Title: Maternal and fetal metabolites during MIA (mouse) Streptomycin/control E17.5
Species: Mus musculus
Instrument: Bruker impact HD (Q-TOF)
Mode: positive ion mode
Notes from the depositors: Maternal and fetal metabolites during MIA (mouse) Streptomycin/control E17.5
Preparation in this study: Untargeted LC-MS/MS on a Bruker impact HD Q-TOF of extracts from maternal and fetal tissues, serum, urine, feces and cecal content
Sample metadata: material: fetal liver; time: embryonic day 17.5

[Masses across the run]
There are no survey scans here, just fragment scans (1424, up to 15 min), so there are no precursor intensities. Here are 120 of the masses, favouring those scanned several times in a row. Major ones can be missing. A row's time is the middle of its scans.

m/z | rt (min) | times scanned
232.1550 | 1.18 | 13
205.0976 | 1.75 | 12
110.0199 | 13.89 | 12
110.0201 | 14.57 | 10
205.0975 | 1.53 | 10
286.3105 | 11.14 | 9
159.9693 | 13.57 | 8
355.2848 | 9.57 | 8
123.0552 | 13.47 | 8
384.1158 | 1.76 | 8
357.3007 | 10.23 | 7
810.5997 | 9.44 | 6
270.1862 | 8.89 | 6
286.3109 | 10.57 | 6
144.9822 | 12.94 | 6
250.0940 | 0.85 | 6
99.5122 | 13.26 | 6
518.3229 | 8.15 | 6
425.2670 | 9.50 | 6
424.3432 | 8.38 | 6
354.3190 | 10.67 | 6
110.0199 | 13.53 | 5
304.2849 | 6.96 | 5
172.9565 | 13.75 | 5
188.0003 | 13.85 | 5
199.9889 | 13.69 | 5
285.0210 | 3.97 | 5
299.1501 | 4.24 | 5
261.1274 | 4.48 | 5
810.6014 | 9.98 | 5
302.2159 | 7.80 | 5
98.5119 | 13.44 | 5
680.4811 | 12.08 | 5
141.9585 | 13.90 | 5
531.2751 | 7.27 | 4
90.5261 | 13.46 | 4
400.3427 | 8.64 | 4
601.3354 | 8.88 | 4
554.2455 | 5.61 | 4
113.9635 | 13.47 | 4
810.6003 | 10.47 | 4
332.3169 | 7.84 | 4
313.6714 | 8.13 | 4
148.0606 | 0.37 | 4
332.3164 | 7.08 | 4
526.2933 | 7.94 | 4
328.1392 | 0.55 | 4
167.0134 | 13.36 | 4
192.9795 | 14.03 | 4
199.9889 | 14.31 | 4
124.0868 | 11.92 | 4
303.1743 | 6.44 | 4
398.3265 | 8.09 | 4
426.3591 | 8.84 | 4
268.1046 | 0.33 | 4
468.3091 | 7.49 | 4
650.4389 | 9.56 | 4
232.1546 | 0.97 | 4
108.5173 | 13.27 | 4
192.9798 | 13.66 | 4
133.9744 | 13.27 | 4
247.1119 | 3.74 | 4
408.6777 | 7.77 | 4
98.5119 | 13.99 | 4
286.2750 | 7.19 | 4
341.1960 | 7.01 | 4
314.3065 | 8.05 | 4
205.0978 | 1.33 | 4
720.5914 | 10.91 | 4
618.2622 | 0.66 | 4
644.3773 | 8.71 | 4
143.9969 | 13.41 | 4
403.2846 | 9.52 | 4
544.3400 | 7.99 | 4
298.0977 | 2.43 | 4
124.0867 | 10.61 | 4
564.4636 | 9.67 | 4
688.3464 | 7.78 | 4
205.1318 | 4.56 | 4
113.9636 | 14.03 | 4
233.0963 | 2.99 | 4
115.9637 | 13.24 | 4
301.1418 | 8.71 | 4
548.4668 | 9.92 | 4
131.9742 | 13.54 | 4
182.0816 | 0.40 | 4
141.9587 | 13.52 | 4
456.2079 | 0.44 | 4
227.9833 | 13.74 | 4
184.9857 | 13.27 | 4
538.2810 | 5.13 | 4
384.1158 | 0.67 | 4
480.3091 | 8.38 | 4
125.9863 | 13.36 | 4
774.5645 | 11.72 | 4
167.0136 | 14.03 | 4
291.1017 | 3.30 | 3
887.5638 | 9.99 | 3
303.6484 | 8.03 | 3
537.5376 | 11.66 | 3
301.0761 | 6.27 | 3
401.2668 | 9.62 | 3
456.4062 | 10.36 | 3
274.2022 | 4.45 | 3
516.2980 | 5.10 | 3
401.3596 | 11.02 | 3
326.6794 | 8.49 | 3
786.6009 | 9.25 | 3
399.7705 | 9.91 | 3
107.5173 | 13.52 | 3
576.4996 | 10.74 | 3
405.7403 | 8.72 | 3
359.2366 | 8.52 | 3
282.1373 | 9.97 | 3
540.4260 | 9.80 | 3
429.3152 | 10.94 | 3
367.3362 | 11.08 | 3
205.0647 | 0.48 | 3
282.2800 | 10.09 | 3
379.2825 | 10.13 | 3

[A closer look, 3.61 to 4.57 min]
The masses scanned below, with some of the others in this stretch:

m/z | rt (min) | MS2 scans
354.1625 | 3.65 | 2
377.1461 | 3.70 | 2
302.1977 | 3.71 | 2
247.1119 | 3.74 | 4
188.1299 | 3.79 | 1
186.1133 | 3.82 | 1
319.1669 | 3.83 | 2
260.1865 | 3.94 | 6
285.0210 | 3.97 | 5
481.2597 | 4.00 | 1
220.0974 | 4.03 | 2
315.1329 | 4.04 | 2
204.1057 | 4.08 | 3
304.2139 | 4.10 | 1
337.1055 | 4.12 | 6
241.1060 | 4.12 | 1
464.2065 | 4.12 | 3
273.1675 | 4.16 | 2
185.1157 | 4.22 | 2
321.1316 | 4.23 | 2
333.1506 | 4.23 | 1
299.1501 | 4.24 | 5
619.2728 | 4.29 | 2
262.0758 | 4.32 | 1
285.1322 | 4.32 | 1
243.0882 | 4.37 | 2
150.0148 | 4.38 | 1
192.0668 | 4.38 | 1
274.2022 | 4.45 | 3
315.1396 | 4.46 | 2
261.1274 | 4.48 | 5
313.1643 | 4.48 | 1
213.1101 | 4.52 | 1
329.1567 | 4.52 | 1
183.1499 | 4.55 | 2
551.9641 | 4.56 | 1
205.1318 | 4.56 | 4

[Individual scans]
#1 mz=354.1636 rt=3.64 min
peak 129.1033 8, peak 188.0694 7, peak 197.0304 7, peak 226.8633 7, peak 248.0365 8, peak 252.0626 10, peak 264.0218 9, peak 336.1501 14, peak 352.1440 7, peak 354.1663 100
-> By mass alone: 129.1033 C6H13N2O+. No confident formula. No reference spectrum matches.

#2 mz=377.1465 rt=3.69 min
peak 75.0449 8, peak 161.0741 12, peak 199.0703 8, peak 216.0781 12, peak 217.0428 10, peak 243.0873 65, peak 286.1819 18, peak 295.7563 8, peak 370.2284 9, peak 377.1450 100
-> [M+H]+ of C17H20N4O6; best candidate, uncertain: Riboflavin, Cc1cc2nc3c(=O)[nH]c(=O)nc-3n(CC(O)C(O)C(O)CO)c2cc1C.

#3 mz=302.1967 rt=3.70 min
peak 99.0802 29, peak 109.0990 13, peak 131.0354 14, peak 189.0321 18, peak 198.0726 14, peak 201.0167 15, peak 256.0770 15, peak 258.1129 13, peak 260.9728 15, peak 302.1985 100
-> Best ion formula, uncertain: C15H28NO5+. A better scan would help confirm this.

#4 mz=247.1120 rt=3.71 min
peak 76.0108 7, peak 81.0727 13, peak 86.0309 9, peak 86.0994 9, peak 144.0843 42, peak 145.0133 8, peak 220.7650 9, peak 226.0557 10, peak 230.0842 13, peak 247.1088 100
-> Composition C10H19N2O3S+; not identified further. A better scan would help confirm this.

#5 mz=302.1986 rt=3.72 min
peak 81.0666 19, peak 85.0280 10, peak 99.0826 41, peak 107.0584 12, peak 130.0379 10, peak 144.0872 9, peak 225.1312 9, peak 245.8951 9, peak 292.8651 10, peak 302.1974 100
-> Best ion formula, uncertain: C15H28NO5+. A better scan would help confirm this.

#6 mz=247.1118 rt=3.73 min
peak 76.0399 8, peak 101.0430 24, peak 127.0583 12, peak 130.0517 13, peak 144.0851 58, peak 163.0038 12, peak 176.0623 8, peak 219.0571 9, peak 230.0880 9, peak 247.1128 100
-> Best ion formula, uncertain: C10H19N2O3S+.
Peak assignments:
76.0399: C2H6NO2+
101.0430: C5H9S+
127.0583: C7H11S+
144.0851: C7H14NS+
247.1128: precursor

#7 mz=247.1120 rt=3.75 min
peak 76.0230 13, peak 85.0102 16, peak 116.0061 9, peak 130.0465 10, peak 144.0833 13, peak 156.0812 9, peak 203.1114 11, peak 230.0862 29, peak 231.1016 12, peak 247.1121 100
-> Composition C10H19N2O3S+; not identified further. A better scan would help confirm this.

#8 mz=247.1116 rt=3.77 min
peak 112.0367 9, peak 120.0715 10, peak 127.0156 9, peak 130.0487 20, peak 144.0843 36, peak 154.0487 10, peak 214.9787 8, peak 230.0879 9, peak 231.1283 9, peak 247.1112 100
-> Best ion formula, uncertain: C10H19N2O3S+.

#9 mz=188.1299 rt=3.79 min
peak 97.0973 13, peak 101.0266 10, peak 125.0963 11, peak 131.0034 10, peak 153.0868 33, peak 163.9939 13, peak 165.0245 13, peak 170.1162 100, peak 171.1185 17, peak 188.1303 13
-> C9H18NO3+; most likely C9H17NO3 as [M+H]+. No structure assigned. Class: Fatty Acyls. A better scan would help confirm this.
Peak assignments:
125.0963: C8H13O+ (CH5NO2 lost)
170.1162: C9H16NO2+ (H2O lost)
Candidates for C9H17NO3 [M+H]+, with the chance of each:
0.42 9-amino-9-oxononanoic acid, NC(=O)CCCCCCCC(=O)O
0.06 8-amino-7-oxononanoic acid, CC(N)C(=O)CCCCCC(=O)O
0.04 8-amino-2-methyl-8-oxooctanoic acid, CC(CCCCCC(N)=O)C(=O)O
0.48 something else

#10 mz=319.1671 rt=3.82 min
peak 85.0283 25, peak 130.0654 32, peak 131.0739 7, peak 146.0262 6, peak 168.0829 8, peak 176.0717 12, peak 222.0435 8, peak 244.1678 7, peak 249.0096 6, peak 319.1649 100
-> Best ion formula, uncertain: C17H23N2O4+. A better scan would help confirm this.

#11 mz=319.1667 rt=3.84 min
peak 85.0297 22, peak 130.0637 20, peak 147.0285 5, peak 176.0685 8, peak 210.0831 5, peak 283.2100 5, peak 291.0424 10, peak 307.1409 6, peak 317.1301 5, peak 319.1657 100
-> Best ion formula, uncertain: C17H23N2O4+. A better scan would help confirm this.

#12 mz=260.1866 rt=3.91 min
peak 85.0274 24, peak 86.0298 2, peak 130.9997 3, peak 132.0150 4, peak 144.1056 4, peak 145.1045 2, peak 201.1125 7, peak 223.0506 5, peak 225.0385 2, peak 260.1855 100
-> Composition C13H26NO4+; not identified further. Class: Fatty Acyls.
Peak assignments:
85.0274: C4H5O2+
201.1125: C10H17O4+ (C3H9N lost)
260.1855: precursor

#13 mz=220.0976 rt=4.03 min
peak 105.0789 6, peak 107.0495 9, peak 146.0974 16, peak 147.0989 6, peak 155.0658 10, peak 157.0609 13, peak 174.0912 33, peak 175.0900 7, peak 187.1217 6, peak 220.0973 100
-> Best ion formula, uncertain: C12H14NO3+.

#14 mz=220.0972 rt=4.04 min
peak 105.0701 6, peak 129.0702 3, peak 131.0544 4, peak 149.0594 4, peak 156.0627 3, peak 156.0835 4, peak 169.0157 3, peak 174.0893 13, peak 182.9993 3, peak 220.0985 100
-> Composition C12H14NO3+; not identified further.

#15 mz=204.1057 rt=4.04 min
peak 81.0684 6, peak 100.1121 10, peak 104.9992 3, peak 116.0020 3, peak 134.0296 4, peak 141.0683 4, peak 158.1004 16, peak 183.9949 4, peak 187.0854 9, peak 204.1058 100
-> C9H18NO2S+; most likely C9H17NO2S as [M+H]+. No structure assigned. Class: Carboxylic acids and derivatives. A better scan would help confirm this.
Peak assignments:
81.0684: C6H9+
100.1121: C6H14N+
104.9992: C3H5O2S+ (C6H13N lost)
158.1004: C8H16NS+ (CH2O2 lost)
204.1058: precursor
Candidates for C9H17NO2S [M+H]+, with the chance of each:
0.23 2-pentyl-1,3-thiazolidine-4-carboxylic acid, CCCCCC1NC(C(=O)O)CS1
0.09 2-pentan-2-yl-1,3-thiazolidine-4-carboxylic acid, CCCC(C)C1NC(C(=O)O)CS1
0.06 CC(C)CCC1NC(C(=O)O)CS1 (in silico)
0.62 something else

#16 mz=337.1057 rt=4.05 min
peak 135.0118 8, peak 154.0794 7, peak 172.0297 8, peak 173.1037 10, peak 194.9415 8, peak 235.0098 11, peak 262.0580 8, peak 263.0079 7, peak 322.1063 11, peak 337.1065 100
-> Best ion formula, uncertain: C18H18NaO5+. A better scan would help confirm this.

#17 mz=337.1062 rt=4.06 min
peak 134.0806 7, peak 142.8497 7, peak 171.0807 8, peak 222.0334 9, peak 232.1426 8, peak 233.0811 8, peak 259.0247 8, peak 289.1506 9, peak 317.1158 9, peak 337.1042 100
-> Best ion formula, uncertain: C18H18NaO5+. A better scan would help confirm this.

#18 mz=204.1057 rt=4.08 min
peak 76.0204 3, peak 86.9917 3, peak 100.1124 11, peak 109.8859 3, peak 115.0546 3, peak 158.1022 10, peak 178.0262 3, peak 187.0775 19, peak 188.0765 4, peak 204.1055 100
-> Best ion formula, uncertain: C9H18NO2S+. A better scan would help confirm this.
Peak assignments:
76.0204: C2H6NS+
100.1124: C6H14N+
187.0775: C9H15O2S+ (NH3 lost)
204.1055: precursor

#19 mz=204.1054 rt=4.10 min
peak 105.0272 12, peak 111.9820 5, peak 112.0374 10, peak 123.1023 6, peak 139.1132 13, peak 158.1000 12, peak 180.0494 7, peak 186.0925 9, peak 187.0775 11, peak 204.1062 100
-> Best ion formula, uncertain: C9H18NO2S+.

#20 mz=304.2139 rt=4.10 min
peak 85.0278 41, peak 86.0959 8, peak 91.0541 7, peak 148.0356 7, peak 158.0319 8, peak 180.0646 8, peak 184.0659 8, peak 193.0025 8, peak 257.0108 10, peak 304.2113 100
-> Best ion formula, uncertain: C15H30NO5+. A better scan would help confirm this.

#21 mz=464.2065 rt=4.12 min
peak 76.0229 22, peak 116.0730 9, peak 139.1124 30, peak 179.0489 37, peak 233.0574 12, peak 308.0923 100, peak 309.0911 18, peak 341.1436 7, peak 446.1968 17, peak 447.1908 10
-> [M+H]+ of C19H33N3O8S; probably 4-hydroxynonenal glutathione, CCCCCC(O)C(CC=O)SCC(NC(=O)CCC(N)C(=O)O)C(=O)NCC(=O)O or a near isomer. Class: Carboxylic acids and derivatives.
Peak assignments:
76.0229: C2H6NS+
139.1124: C9H15O+
308.0923: C10H18N3O6S+
341.1436: C17H25O5S+
446.1968: C19H32N3O7S+ (H2O lost)

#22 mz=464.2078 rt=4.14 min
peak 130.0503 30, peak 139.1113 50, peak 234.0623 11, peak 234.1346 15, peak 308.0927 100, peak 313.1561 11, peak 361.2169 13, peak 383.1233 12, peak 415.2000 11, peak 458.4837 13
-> C19H34N3O8S+; most likely C19H33N3O8S as [M+H]+. No structure assigned. Class: Carboxylic acids and derivatives. A better scan would help confirm this.
Peak assignments:
130.0503: C5H8NO3+
139.1113: C9H15O+
234.0623: C8H12NO7+
234.1346: C10H20NO5+
308.0927: C10H18N3O6S+
361.2169: C17H33N2O4S+
383.1233: C17H23N2O6S+
Candidates for C19H33N3O8S [M+H]+, with the chance of each:
0.29 GSHNA, CCCCCC1OC(O)CC1SCC(NC(=O)CCC(N)C(=O)O)C(=O)NCC(=O)O
0.19 4-hydroxynonenal glutathione, CCCCCC(O)C(CC=O)SCC(NC(=O)CCC(N)C(=O)O)C(=O)NCC(=O)O
0.52 something else

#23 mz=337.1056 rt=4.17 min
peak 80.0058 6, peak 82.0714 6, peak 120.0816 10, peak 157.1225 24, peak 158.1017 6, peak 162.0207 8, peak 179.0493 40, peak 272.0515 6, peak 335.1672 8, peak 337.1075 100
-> By mass alone: 120.0816 C8H10N+. Commonly read as 120.0816 (phenylalanine immonium), though other structures fit. No confident formula. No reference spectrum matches.

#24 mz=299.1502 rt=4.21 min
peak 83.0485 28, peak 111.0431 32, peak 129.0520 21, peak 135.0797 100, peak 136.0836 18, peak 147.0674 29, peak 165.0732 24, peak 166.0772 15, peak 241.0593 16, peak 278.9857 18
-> Composition C15H23O6+; not identified further. A better scan would help confirm this. Some main peaks are unassigned, so the spectrum may be mixed.

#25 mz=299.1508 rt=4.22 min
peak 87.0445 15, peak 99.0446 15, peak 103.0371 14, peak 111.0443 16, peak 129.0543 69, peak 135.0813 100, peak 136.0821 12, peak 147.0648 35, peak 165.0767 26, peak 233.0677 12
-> C15H23O6+; most likely C15H22O6 as [M+H]+. No structure assigned. A better scan would help confirm this.
Peak assignments:
87.0445: C4H7O2+
99.0446: C5H7O2+
111.0443: C6H7O2+
129.0543: C6H9O3+
135.0813: C9H11O+
147.0648: C6H11O4+
165.0767: C6H13O5+
Candidates for C15H22O6 [M+H]+, with the chance of each:
0.14 Cc1ccc(C2OCC(O)C(C(O)C(O)CO)O2)cc1C
0.07 Cc1ccc(C2OC(CO)C(O)C(C(O)CO)O2)cc1C
0.05 Cc1ccc(C2OCC(O)C(C(O)C(O)CO)O2)c(C)c1
0.74 something else

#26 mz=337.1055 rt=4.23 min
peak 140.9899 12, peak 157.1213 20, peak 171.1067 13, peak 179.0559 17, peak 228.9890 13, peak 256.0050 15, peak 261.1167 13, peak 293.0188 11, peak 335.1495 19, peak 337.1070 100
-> Best ion formula, uncertain: C18H18NaO5+. A better scan would help confirm this.

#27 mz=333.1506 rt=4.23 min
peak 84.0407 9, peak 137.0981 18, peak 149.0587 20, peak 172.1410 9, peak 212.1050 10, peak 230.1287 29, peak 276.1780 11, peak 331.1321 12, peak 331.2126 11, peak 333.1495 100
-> No confident formula. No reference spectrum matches.

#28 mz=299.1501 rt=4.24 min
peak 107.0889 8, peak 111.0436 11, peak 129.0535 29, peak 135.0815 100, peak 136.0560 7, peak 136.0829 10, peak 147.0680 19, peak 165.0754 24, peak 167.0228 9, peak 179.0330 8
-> C15H23O6+; most likely C15H22O6 as [M+H]+. No structure assigned. A better scan would help confirm this.
Peak assignments:
111.0436: C6H7O2+
129.0535: C6H9O3+
135.0815: C9H11O+
165.0754: C6H13O5+
Candidates for C15H22O6 [M+H]+, with the chance of each:
0.16 Cc1ccc(C2OCC(O)C(C(O)C(O)CO)O2)cc1C
0.08 Cc1ccc(C2OC(CO)C(O)C(C(O)CO)O2)cc1C
0.05 Cc1ccc(C2OCC(O)C(C(O)C(O)CO)O2)c(C)c1
0.71 something else

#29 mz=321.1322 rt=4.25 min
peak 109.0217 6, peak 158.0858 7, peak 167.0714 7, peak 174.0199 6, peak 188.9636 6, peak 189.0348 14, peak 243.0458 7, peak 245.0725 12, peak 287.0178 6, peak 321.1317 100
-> Comes out with scan 25, and the two masses fit one molecule, C15H22O6, as [M+H]+ there and [M+Na]+ here. The ion is then C15H22NaO6+.

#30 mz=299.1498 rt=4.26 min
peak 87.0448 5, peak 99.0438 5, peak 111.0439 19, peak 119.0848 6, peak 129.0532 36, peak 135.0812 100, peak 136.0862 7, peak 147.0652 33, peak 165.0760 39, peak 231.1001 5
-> C15H23O6+; most likely C15H22O6 as [M+H]+. No structure assigned.
Peak assignments:
87.0448: C4H7O2+
99.0438: C5H7O2+
111.0439: C6H7O2+
119.0848: C9H11+
129.0532: C6H9O3+
135.0812: C9H11O+
147.0652: C6H11O4+
165.0760: C6H13O5+
231.1001: C14H15O3+

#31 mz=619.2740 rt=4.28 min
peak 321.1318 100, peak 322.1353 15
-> Elutes with scan 25, and together they fit one molecule, C15H22O6, as [M+H]+ there and [2M+Na]+ here. So this ion is probably C30H44NaO12+.

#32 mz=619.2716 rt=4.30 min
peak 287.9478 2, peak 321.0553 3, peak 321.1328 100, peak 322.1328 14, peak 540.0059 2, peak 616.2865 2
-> Comes out with scan 25, and the two masses fit one molecule, C15H22O6, as [M+H]+ there and [2M+Na]+ here. The ion is then C30H44NaO12+.

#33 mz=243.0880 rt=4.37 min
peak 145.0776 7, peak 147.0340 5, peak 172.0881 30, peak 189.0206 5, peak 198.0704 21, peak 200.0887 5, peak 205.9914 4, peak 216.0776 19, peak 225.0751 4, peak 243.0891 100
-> Tentatively lumichrome, Cc1cc2nc3[nH]c(=O)[nH]c(=O)c3nc2cc1C or a related isomer (C12H10N4O2, [M+H]+).

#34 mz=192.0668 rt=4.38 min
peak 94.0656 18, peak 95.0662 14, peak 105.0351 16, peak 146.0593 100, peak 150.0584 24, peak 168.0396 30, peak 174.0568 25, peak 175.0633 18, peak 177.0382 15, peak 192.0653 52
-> Best ion formula, uncertain: C10H10NO3+.

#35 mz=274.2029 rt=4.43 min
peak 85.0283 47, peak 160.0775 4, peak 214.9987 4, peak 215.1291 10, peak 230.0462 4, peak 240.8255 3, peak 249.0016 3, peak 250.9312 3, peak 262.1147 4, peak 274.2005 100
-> Best ion formula, uncertain: C14H28NO4+. A better scan would help confirm this.
Peak assignments:
85.0283: C4H5O2+
215.1291: C11H19O4+ (C3H9N lost)
274.2005: precursor

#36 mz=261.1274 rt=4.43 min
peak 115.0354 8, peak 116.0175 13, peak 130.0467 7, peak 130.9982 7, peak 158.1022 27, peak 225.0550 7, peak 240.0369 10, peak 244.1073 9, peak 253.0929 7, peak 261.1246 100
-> Best ion formula, uncertain: C11H21N2O3S+. A better scan would help confirm this.

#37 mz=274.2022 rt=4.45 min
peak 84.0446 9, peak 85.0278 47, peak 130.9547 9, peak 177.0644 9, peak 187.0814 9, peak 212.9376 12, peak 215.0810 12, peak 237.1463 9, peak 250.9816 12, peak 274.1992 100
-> Best ion formula, uncertain: C14H28NO4+. A better scan would help confirm this.

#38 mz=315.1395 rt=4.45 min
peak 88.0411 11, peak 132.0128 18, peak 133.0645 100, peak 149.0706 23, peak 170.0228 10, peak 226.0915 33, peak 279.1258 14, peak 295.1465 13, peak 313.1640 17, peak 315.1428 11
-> No confident formula. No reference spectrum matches.

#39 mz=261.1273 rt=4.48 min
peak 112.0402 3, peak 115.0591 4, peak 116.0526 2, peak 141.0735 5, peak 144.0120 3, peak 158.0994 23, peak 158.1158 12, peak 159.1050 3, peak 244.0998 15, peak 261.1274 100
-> C11H21N2O3S+; most likely C11H20N2O3S as [M+H]+. No structure assigned.
Peak assignments:
112.0402: C5H6NO2+
116.0526: C5H10NS+
141.0735: C8H13S+
144.0120: C5H6NO2S+
158.0994: C8H16NS+
244.0998: C11H18NO3S+ (NH3 lost)
261.1274: precursor
Candidates for C11H20N2O3S [M+H]+, with the chance of each:
0.31 2-[(2-pentyl-1,3-thiazolidine-4-carbonyl)amino]acetic acid, CCCCCC1NC(C(=O)NCC(=O)O)CS1
0.69 something else

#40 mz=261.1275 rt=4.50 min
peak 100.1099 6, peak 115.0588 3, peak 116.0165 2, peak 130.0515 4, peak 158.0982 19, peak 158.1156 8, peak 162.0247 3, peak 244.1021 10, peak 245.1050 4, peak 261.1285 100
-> Tentatively 2-[(2-pentyl-1,3-thiazolidine-4-carbonyl)amino]acetic acid, CCCCCC1NC(C(=O)NCC(=O)O)CS1 or a related isomer (C11H20N2O3S, [M+H]+). Class: Carboxylic acids and derivatives.
Peak assignments:
115.0588: C6H11S+
116.0165: C4H6NOS+
158.0982: C8H16NS+
244.1021: C11H18NO3S+ (NH3 lost)
261.1285: precursor

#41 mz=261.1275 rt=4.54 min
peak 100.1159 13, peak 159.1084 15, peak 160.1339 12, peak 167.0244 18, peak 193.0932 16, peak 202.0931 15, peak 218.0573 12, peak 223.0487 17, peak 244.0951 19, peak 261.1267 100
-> Best ion formula, uncertain: C11H21N2O3S+. A better scan would help confirm this.

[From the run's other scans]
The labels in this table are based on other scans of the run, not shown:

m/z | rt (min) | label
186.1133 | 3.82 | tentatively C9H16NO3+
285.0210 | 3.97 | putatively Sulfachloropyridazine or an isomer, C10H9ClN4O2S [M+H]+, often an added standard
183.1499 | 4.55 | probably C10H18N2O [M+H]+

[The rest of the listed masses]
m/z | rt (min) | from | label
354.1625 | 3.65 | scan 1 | not assigned
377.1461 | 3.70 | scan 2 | tentatively Riboflavin, C17H20N4O6 [M+H]+
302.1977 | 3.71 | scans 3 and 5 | tentatively C15H28NO5+
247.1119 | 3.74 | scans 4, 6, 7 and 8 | probably C10H19N2O3S+
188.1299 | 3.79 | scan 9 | probably C9H17NO3 [M+H]+
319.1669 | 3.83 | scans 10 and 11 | tentatively C17H23N2O4+
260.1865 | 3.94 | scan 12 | C13H26NO4+
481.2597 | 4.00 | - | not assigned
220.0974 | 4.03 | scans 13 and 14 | tentatively C12H14NO3+
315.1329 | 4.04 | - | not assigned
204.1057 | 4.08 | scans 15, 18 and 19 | probably C9H17NO2S [M+H]+
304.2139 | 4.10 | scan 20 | tentatively C15H30NO5+
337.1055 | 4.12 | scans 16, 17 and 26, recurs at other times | tentatively C18H18NaO5+ (perhaps background, or a peak's tail)
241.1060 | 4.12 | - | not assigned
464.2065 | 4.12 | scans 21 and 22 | likely 4-hydroxynonenal glutathione or an isomer, C19H33N3O8S [M+H]+
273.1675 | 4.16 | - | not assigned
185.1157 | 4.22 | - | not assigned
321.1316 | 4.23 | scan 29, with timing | probably [M+Na]+ of the molecule that gives 299.1501 (C15H22O6)
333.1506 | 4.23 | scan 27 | not assigned
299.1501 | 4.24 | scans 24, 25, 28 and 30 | probably C15H22O6 [M+H]+
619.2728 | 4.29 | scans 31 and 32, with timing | probably [2M+Na]+ of the molecule that gives 299.1501 (C15H22O6)
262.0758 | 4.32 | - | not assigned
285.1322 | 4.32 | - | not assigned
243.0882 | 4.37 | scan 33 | tentatively lumichrome or an isomer, C12H10N4O2 [M+H]+
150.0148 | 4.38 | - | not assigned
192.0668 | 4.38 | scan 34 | tentatively C10H10NO3+
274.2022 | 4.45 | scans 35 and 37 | tentatively C14H28NO4+
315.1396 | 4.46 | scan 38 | not assigned
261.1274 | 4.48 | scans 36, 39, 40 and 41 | tentatively 2-[(2-pentyl-1,3-thiazolidine-4-carbonyl)amino]acetic acid or an isomer, C11H20N2O3S [M+H]+
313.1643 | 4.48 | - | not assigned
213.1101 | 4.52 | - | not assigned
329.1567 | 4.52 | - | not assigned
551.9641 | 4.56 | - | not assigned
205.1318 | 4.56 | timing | probably [M+Na]+ of the molecule that gives 183.1499 (C10H18N2O)

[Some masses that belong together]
- At 4.24 min, 3 masses probably come from one molecule, C15H22O6: 299.1501 [M+H]+, 321.1316 [M+Na]+ and 619.2728 [2M+Na]+.
- At 4.55 min, 2 masses probably come from one molecule, C10H18N2O: 183.1499 [M+H]+ and 205.1318 [M+Na]+.